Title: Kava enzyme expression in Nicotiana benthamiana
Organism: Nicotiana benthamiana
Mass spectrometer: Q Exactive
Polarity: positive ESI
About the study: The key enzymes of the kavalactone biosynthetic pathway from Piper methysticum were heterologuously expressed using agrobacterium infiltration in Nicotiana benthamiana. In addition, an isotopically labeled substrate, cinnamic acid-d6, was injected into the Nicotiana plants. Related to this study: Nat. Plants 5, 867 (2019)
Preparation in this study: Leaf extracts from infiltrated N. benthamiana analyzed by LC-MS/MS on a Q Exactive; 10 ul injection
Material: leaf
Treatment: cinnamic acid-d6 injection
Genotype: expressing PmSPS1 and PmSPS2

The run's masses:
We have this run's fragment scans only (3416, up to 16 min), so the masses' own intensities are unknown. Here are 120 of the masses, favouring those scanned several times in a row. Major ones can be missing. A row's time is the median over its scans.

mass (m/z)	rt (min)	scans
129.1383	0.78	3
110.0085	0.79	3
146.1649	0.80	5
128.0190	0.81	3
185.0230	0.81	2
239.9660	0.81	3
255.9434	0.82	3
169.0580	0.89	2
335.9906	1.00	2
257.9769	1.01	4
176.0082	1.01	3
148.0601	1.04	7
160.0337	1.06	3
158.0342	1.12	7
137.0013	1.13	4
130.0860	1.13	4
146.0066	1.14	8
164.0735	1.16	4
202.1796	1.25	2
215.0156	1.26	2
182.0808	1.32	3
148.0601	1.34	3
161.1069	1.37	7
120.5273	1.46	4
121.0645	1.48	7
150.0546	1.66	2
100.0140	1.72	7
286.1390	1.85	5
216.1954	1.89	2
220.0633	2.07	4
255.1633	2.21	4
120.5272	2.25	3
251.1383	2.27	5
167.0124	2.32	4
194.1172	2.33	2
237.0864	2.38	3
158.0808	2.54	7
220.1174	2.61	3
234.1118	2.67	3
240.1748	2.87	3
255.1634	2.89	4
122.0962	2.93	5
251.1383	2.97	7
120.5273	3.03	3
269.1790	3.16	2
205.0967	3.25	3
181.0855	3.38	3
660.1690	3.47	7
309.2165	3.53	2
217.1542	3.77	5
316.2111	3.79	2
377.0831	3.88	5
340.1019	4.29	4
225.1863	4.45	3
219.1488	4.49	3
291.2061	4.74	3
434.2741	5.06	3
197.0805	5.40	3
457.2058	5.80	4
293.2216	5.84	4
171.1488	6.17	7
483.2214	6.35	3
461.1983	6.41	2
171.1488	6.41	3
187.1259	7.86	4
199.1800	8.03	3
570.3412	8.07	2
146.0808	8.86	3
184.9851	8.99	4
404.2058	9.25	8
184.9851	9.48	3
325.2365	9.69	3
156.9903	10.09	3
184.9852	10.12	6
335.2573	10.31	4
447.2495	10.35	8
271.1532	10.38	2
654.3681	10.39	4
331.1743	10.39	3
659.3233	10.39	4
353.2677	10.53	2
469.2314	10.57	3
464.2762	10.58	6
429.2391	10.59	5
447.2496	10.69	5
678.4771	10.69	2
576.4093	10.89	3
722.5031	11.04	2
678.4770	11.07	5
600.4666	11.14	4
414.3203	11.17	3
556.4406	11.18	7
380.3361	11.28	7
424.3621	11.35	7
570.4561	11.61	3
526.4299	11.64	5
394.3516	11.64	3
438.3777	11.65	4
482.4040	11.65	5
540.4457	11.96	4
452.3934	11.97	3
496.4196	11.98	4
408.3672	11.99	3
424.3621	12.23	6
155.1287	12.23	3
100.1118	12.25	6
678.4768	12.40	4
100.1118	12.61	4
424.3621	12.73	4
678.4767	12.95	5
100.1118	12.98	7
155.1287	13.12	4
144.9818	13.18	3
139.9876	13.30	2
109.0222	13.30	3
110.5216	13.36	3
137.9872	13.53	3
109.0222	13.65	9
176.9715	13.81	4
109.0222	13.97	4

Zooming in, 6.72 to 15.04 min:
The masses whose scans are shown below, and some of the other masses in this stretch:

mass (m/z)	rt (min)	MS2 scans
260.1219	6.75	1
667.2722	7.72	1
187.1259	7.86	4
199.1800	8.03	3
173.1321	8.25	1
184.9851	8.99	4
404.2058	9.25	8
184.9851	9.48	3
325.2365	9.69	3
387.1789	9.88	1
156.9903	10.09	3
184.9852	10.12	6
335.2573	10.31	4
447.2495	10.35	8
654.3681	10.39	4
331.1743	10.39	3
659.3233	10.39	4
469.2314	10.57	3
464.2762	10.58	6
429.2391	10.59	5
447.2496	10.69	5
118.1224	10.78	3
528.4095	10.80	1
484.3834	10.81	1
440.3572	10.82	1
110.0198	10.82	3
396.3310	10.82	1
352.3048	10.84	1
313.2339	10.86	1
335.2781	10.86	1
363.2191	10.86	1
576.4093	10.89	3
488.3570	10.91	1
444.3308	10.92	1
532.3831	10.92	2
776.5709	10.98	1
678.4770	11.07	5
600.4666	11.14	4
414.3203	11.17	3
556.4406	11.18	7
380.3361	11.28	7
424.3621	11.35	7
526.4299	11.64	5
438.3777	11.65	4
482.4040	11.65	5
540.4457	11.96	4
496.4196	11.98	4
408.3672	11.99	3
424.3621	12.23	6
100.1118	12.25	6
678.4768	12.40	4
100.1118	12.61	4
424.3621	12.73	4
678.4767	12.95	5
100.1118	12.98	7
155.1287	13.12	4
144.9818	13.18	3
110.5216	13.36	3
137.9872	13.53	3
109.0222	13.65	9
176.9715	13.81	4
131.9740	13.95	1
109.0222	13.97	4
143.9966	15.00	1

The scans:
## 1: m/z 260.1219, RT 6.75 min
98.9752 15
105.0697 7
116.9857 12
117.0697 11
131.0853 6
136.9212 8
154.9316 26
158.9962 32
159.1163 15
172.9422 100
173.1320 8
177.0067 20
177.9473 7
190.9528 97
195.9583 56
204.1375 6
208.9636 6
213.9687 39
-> Small ions: 173.1320 C13H17+, 159.1163 C12H15+, 131.0853 C10H11+, 117.0697 C9H9+, 105.0697 C8H9+. No formula scored well. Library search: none.

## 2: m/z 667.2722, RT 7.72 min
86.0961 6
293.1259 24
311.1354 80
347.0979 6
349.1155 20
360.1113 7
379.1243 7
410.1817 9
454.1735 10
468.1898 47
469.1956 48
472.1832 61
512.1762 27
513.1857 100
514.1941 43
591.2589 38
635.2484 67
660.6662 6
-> Ion C35H40N4NaO8+, likely [M+Na]+ of C35H40N4O8; structure open. Estimated probability 0.96. Likely class: Tetrapyrroles and derivatives.
Ranked candidates for C35H40N4O8 [M+Na]+: C=CC1=C(C)C(Cc2[nH]c(C3c4[nH]c(Cc5[nH]c(C=O)c(C)c5CCO)c(C)c4C(=O)C3C(=O)OC)c(CCC(=O)O)c2C)NC1=O: 0.22; none of these: 0.78
Peaks: 635.2484 C34H36N4NaO7+ (CH4O lost); 591.2589 C35H35N4O5+; 514.1941 C27H29N3NaO6+; 513.1857 C27H28N3NaO6+•; 472.1832 C25H27N3NaO5+; 469.1956 C25H29N2O7+; 454.1735 C25H25N3NaO4+; 379.1243 C16H19N4O7+; 349.1155 C18H18N2NaO4+; 347.0979 C15H15N4O6+; 293.1259 C16H18N2NaO2+; 86.0961 C5H12N+

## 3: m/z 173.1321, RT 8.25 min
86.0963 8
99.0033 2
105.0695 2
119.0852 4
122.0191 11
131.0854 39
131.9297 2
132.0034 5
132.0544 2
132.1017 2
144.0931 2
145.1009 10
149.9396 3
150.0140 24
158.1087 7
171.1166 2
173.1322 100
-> Precursor loses C2H4 to 145.1009, C3H6 to 131.0854. Small ions: 145.1009 C11H13+, 131.0854 C10H11+, 119.0852 C9H11+, 105.0695 C8H9+. No formula scored well. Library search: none.

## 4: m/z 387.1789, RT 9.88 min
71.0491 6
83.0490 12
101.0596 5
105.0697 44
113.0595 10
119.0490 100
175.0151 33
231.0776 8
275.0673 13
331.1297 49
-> Ion C22H27O6+, likely [M+H]+ of C22H26O6; structure open. Estimated probability 0.84.
Ranked candidates for C22H26O6 [M+H]+: Cc1ccc(C2OC3COC(c4ccc(C)cc4)OC3C(C(O)CO)O2)cc1: 0.44; Cc1cccc(C2OC3COC(c4cccc(C)c4)OC3C(C(O)CO)O2)c1: 0.05; Cc1ccccc1C1OC2COC(c3ccccc3C)OC2C(C(O)CO)O1: 0.05; Cc1ccc(C2OCC(C(O)C(O)C3COC(c4ccc(C)cc4)O3)O2)cc1: 0.05; Cc1ccc(C2OCC(C3OC(c4ccc(C)cc4)OC3C(O)CO)O2)cc1: 0.04; none of these: 0.37
Peaks: 119.0490 C8H7O+; 113.0595 C6H9O2+; 105.0697 C8H9+; 101.0596 C5H9O2+; 83.0490 C5H7O+; 71.0491 C4H7O+

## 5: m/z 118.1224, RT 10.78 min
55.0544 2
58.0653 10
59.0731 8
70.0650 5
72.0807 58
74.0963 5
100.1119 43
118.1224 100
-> Tentatively N,N-Diethylethanolamine, CCN(CC)CCO or a related isomer (C6H15NO, [M+H]+). Estimated probability 0.69. Likely class: Organonitrogen compounds.
Ranked candidates for C6H15NO [M+H]+: N,N-Diethylethanolamine, CCN(CC)CCO: 0.42; none of these: 0.58
Peaks: 118.1224 C6H16NO+ (precursor); 100.1119 C6H14N+ (H2O lost); 74.0963 C4H12N+ (C2H4O lost); 72.0807 C4H10N+ (C2H6O lost); 70.0650 C4H8N+; 58.0653 C3H8N+ (C3H8O lost); 55.0544 C4H7+

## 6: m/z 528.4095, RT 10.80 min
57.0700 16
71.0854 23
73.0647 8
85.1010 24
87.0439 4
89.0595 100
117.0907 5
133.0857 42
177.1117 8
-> Likely CCCCCCCCCCOCCOCCOCCOCCOCCOCCOCCOCCO or a close isomer (C26H54O9, [M+NH4]+). Estimated probability 0.71. Likely class: Organooxygen compounds.
Peaks: 177.1117 C8H17O4+; 133.0857 C6H13O3+; 117.0907 C6H13O2+; 89.0595 C4H9O2+; 87.0439 C4H7O2+; 85.1010 C6H13+; 73.0647 C4H9O+; 71.0854 C5H11+; 57.0700 C4H9+

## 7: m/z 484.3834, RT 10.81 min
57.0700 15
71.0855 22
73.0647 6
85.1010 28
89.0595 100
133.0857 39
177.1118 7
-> Tentatively CCCCCCCCCCOCCOCCOCCOCCOCCOCCOCCO or a related isomer (C24H50O8, [M+NH4]+). Estimated probability 0.67.
Peaks: 177.1118 C8H17O4+; 133.0857 C6H13O3+; 89.0595 C4H9O2+; 85.1010 C6H13+; 73.0647 C4H9O+; 71.0855 C5H11+; 57.0700 C4H9+

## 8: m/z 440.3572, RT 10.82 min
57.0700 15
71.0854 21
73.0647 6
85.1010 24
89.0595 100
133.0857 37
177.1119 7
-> Tentatively CCCCCCCCCCOCCOCCOCCOCCOCCOCCO or a related isomer (C22H46O7, [M+NH4]+). Estimated probability 0.64. Likely class: Organooxygen compounds.
Peaks: 177.1119 C8H17O4+; 133.0857 C6H13O3+; 89.0595 C4H9O2+; 85.1010 C6H13+; 73.0647 C4H9O+; 71.0854 C5H11+; 57.0700 C4H9+

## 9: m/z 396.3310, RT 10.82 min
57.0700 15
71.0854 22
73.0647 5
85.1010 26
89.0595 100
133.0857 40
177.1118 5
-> Tentatively 2-[2-[2-[2-(2-decoxyethoxy)ethoxy]ethoxy]ethoxy]ethanol, CCCCCCCCCCOCCOCCOCCOCCOCCO or a related isomer (C20H42O6, [M+NH4]+). Estimated probability 0.52.
Peaks: 177.1118 C8H17O4+; 133.0857 C6H13O3+; 89.0595 C4H9O2+; 85.1010 C6H13+; 73.0647 C4H9O+; 71.0854 C5H11+; 57.0700 C4H9+

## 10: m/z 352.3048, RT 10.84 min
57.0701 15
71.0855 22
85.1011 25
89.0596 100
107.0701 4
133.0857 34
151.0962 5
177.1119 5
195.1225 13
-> Tentatively 2-[2-[2-(2-decoxyethoxy)ethoxy]ethoxy]ethanol, CCCCCCCCCCOCCOCCOCCOCCO or a related isomer (C18H38O5, [M+NH4]+). Estimated probability 0.58.
Peaks: 195.1225 C8H19O5+; 151.0962 C6H15O4+; 107.0701 C4H11O3+; 85.1011 C6H13+; 71.0855 C5H11+; 57.0701 C4H9+

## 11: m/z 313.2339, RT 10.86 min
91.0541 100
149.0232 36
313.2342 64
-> Tentatively 2-[2-(2-decoxyethoxy)ethoxy]ethanol, CCCCCCCCCCOCCOCCOCCO or a related isomer (C16H34O4, [M+Na]+). Estimated probability 0.50. Likely class: Organooxygen compounds. Another ion of the same compound would help confirm this.
Peaks: 313.2342 C16H34NaO4+ (precursor); 91.0541 C7H7+

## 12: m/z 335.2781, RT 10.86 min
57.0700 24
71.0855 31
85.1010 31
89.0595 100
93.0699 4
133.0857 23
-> Appears at about the same time as scan 10, and together they fit one molecule, C18H38O5, as [M+NH4]+ there and [M+H]+ here. Tentatively 2-[2-[2-(2-decoxyethoxy)ethoxy]ethoxy]ethanol, CCCCCCCCCCOCCOCCOCCOCCO or a related isomer (C18H38O5, [M+H]+). Estimated probability 0.68.
Peaks: 93.0699 C7H9+; 85.1010 C6H13+; 71.0855 C5H11+; 57.0700 C4H9+

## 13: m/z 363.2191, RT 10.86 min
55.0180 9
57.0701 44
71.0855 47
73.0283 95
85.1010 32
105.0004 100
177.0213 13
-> Ion formula probably C18H35O5S+. Estimated probability 0.80.
Ranked candidates for C18H34O5S [M+H]+: CCCCCCCCCCCCOC(=O)CCS(=O)CCC(=O)O (in silico): 0.17; none of these: 0.83
Peaks: 177.0213 C6H9O4S+; 105.0004 C3H5O2S+; 85.1010 C6H13+; 73.0283 C3H5O2+; 71.0855 C5H11+; 57.0701 C4H9+; 55.0180 C3H3O+

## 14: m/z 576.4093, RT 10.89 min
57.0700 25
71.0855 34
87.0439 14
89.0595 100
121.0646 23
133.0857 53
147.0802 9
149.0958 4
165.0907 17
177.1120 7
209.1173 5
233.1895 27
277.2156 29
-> Tentatively Anapoe-X-114, CC(C)(C)CC(C)(C)c1ccc(OCCOCCOCCOCCOCCOCCOCCOCCO)cc1 (C30H54O9, [M+NH4]+). Estimated probability 0.52.
Ranked candidates for C30H54O9 [M+NH4]+: Anapoe-X-114, CC(C)(C)CC(C)(C)c1ccc(OCCOCCOCCOCCOCCOCCOCCOCCO)cc1: 0.52; CCCCCCCCc1ccc(OCCOCCOCCOCCOCCOCCOCCOCCO)cc1: 0.11; none of these: 0.37
Peaks: 277.2156 C18H29O2+; 233.1895 C16H25O+; 209.1173 C12H17O3+; 177.1120 C8H17O4+; 165.0907 C10H13O2+; 149.0958 C10H13O+; 147.0802 C10H11O+; 133.0857 C6H13O3+; 121.0646 C8H9O+; 89.0595 C4H9O2+; 87.0439 C4H7O2+; 71.0855 C5H11+; 57.0700 C4H9+

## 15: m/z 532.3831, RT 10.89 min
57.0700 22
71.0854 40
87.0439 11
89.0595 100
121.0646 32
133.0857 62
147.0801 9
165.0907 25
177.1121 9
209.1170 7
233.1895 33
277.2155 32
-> Likely CC(C)(C)CC(C)(C)c1ccc(OCCOCCOCCOCCOCCOCCOCCO)cc1 (C28H50O8, [M+NH4]+). Estimated probability 0.77. Likely class: Benzene and substituted derivatives.
Ranked candidates for C28H50O8 [M+NH4]+: CC(C)(C)CC(C)(C)c1ccc(OCCOCCOCCOCCOCCOCCOCCO)cc1: 0.77; none of these: 0.23
Peaks: 277.2155 C18H29O2+ (*CCOCCOc1ccc(C(C)(C)CC(C)(C)C)cc1); 233.1895 C16H25O+ (*CCOc1ccc(C(C)(C)CC(C)(C)C)cc1); 209.1170 C12H17O3+; 165.0907 C10H13O2+; 147.0801 C10H11O+; 121.0646 C8H9O+; 87.0439 C4H7O2+; 71.0854 C5H11+ (*CC(C)(C)C); 57.0700 C4H9+ (*C(C)(C)C)

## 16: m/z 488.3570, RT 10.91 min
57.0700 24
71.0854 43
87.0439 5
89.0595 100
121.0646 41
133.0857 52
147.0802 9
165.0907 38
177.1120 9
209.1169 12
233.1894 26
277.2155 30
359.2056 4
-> Likely CC(C)(C)CC(C)(C)c1ccc(OCCOCCOCCOCCOCCOCCO)cc1 (C26H46O7, [M+NH4]+). Estimated probability 0.76.
Ranked candidates for C26H46O7 [M+NH4]+: CC(C)(C)CC(C)(C)c1ccc(OCCOCCOCCOCCOCCOCCO)cc1: 0.76; none of these: 0.24
Peaks: 359.2056 C18H31O7+ (*c1ccc(OCCOCCOCCOCCOCCOCCO)cc1); 233.1894 C16H25O+ (*CCOc1ccc(C(C)(C)CC(C)(C)C)cc1); 209.1169 C12H17O3+; 165.0907 C10H13O2+; 147.0802 C10H11O+; 121.0646 C8H9O+; 87.0439 C4H7O2+; 71.0854 C5H11+ (*CC(C)(C)C); 57.0700 C4H9+ (*C(C)(C)C)

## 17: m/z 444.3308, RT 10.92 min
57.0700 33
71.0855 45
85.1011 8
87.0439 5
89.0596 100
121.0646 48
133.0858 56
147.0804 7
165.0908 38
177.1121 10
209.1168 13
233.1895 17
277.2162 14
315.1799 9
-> Likely CC(C)(C)CC(C)(C)c1ccc(OCCOCCOCCOCCOCCO)cc1 (C24H42O6, [M+NH4]+). Estimated probability 0.74.
Ranked candidates for C24H42O6 [M+NH4]+: CC(C)(C)CC(C)(C)c1ccc(OCCOCCOCCOCCOCCO)cc1: 0.74; none of these: 0.26
Peaks: 315.1799 C16H27O6+ (*c1ccc(OCCOCCOCCOCCOCCO)cc1); 233.1895 C16H25O+ (*CCOc1ccc(C(C)(C)CC(C)(C)C)cc1); 209.1168 C12H17O3+; 165.0908 C10H13O2+; 147.0804 C10H11O+; 121.0646 C8H9O+; 87.0439 C4H7O2+; 85.1011 C6H13+; 71.0855 C5H11+ (*CC(C)(C)C); 57.0700 C4H9+ (*C(C)(C)C)

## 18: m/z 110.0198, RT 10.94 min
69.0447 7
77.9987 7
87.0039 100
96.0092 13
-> Likely inorganic or metal-containing ion. This scan alone may not settle the call. Estimated probability 0.90.

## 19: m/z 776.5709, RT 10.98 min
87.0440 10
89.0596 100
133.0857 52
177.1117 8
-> Ion formula probably C38H82NO14+. Estimated probability 0.50.
Ranked candidates for C38H78O14 [M+NH4]+: CCCCCCCCCCCCOCCOCCOCCOCCOCCOCCOCCOCCOCCOCCOCCOCCOCCO: 0.42; none of these: 0.58
Peaks: 177.1117 C8H17O4+; 133.0857 C6H13O3+; 89.0596 C4H9O2+; 87.0440 C4H7O2+

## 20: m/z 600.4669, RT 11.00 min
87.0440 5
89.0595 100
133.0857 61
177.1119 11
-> Likely Polidocanol, CCCCCCCCCCCCOCCOCCOCCOCCOCCOCCOCCOCCOCCO or a close isomer (C30H62O10, [M+NH4]+). Estimated probability 0.86. Likely class: Organooxygen compounds.
Peaks: 177.1119 C8H17O4+; 133.0857 C6H13O3+; 89.0595 C4H9O2+; 87.0440 C4H7O2+

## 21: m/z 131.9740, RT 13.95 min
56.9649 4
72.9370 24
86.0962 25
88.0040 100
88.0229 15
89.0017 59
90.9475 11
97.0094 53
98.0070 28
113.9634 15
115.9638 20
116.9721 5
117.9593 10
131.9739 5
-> Precursor loses H2O to 113.9634. No formula scored well. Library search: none.

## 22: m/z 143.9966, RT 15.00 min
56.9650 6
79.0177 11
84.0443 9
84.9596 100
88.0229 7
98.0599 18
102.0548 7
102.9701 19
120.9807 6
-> Reads as calcium adduct ion (CaC3H6NO3+). Estimated probability 0.58.

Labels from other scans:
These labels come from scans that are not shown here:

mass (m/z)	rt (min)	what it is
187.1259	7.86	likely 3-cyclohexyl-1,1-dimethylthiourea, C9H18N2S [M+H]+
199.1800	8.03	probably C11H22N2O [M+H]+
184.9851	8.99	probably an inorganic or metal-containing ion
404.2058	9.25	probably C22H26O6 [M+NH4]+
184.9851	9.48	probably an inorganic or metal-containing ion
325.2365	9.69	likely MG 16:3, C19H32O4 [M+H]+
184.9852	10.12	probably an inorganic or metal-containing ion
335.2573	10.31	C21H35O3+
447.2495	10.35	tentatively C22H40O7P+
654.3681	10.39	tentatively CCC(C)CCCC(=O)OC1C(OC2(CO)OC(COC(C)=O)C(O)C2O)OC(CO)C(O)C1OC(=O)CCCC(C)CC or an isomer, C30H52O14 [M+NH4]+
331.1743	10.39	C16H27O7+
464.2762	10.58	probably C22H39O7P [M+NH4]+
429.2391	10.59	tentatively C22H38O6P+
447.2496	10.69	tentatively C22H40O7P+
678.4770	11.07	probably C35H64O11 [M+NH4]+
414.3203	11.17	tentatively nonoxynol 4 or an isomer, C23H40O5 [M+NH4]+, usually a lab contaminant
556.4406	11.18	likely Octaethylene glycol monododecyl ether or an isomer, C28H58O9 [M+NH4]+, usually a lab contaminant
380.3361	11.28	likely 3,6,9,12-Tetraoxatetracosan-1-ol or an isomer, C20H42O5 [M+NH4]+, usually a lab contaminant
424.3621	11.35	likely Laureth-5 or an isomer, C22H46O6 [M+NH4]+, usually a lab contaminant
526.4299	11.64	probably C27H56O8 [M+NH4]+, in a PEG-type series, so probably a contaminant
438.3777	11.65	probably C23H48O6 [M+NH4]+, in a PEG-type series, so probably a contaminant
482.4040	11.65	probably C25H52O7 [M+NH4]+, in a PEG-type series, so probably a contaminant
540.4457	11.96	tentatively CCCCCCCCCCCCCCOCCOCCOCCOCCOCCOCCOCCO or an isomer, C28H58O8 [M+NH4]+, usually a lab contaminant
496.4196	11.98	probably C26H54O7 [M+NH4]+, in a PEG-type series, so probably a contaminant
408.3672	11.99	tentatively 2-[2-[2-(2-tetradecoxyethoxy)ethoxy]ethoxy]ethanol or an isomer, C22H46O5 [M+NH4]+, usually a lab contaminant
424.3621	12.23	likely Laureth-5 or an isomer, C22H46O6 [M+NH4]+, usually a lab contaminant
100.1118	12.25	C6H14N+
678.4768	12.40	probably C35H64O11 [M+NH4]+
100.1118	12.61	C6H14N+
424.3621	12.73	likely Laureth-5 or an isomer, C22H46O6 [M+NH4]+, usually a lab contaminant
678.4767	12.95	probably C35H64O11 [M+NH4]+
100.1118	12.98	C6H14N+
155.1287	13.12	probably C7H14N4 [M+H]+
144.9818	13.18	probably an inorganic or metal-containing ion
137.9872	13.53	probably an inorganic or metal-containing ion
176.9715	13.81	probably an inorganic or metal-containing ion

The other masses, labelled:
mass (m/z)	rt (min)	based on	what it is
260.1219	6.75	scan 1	unassigned
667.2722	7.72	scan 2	probably C35H40N4O8 [M+Na]+
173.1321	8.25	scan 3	unassigned
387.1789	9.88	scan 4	probably C22H26O6 [M+H]+
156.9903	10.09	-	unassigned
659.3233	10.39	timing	probably [M+Na]+ of the molecule that gives 654.3681 (C30H52O14)
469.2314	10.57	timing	probably [M+Na]+ of the molecule that gives 464.2762 (C22H39O7P)
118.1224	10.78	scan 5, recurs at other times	tentatively N,N-Diethylethanolamine or an isomer, C6H15NO [M+H]+, usually a lab contaminant (perhaps background, or a peak's tail)
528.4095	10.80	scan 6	likely CCCCCCCCCCOCCOCCOCCOCCOCCOCCOCCOCCO or an isomer, C26H54O9 [M+NH4]+, usually a lab contaminant
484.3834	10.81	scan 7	tentatively CCCCCCCCCCOCCOCCOCCOCCOCCOCCOCCO or an isomer, C24H50O8 [M+NH4]+, usually a lab contaminant
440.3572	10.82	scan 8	tentatively CCCCCCCCCCOCCOCCOCCOCCOCCOCCO or an isomer, C22H46O7 [M+NH4]+, usually a lab contaminant
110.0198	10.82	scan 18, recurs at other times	probably an inorganic or metal-containing ion (perhaps background, or a peak's tail)
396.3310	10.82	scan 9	tentatively 2-[2-[2-[2-(2-decoxyethoxy)ethoxy]ethoxy]ethoxy]ethanol or an isomer, C20H42O6 [M+NH4]+, usually a lab contaminant
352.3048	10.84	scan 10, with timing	probably [M+NH4]+ of the molecule that gives 335.2781 (C18H38O5), usually a lab contaminant
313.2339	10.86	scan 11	tentatively 2-[2-(2-decoxyethoxy)ethoxy]ethanol or an isomer, C16H34O4 [M+Na]+, usually a lab contaminant
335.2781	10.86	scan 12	tentatively 2-[2-[2-(2-decoxyethoxy)ethoxy]ethoxy]ethanol or an isomer, C18H38O5 [M+H]+, usually a lab contaminant
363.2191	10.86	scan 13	tentatively C18H35O5S+
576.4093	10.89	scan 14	tentatively Anapoe-X-114, C30H54O9 [M+NH4]+, usually a lab contaminant
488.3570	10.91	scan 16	likely CC(C)(C)CC(C)(C)c1ccc(OCCOCCOCCOCCOCCOCCO)cc1, C26H46O7 [M+NH4]+, usually a lab contaminant
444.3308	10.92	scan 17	likely CC(C)(C)CC(C)(C)c1ccc(OCCOCCOCCOCCOCCO)cc1, C24H42O6 [M+NH4]+, usually a lab contaminant
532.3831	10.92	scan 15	likely CC(C)(C)CC(C)(C)c1ccc(OCCOCCOCCOCCOCCOCCOCCO)cc1, C28H50O8 [M+NH4]+, usually a lab contaminant
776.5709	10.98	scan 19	tentatively C38H82NO14+
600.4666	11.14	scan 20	likely Polidocanol or an isomer, C30H62O10 [M+NH4]+, usually a lab contaminant
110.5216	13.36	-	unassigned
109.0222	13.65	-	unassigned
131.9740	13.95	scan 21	unassigned
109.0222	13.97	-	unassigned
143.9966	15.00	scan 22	probably a calcium adduct ion

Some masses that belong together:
- At 10.39 min, 2 masses probably come from one molecule, tentatively CCC(C)CCCC(=O)OC1C(OC2(CO)OC(COC(C)=O)C(O)C2O)OC(CO)C(O)C1OC(=O)CCCC(C)CC or an isomer (C30H52O14): 654.3681 [M+NH4]+ and 659.3233 [M+Na]+.
- At 10.58 min, 2 masses probably come from one molecule, C22H39O7P: 464.2762 [M+NH4]+ and 469.2314 [M+Na]+.
- At 10.86 min, 2 masses probably come from one molecule, tentatively 2-[2-[2-(2-decoxyethoxy)ethoxy]ethoxy]ethanol or an isomer (C18H38O5), usually a lab contaminant: 335.2781 [M+H]+ and 352.3048 [M+NH4]+.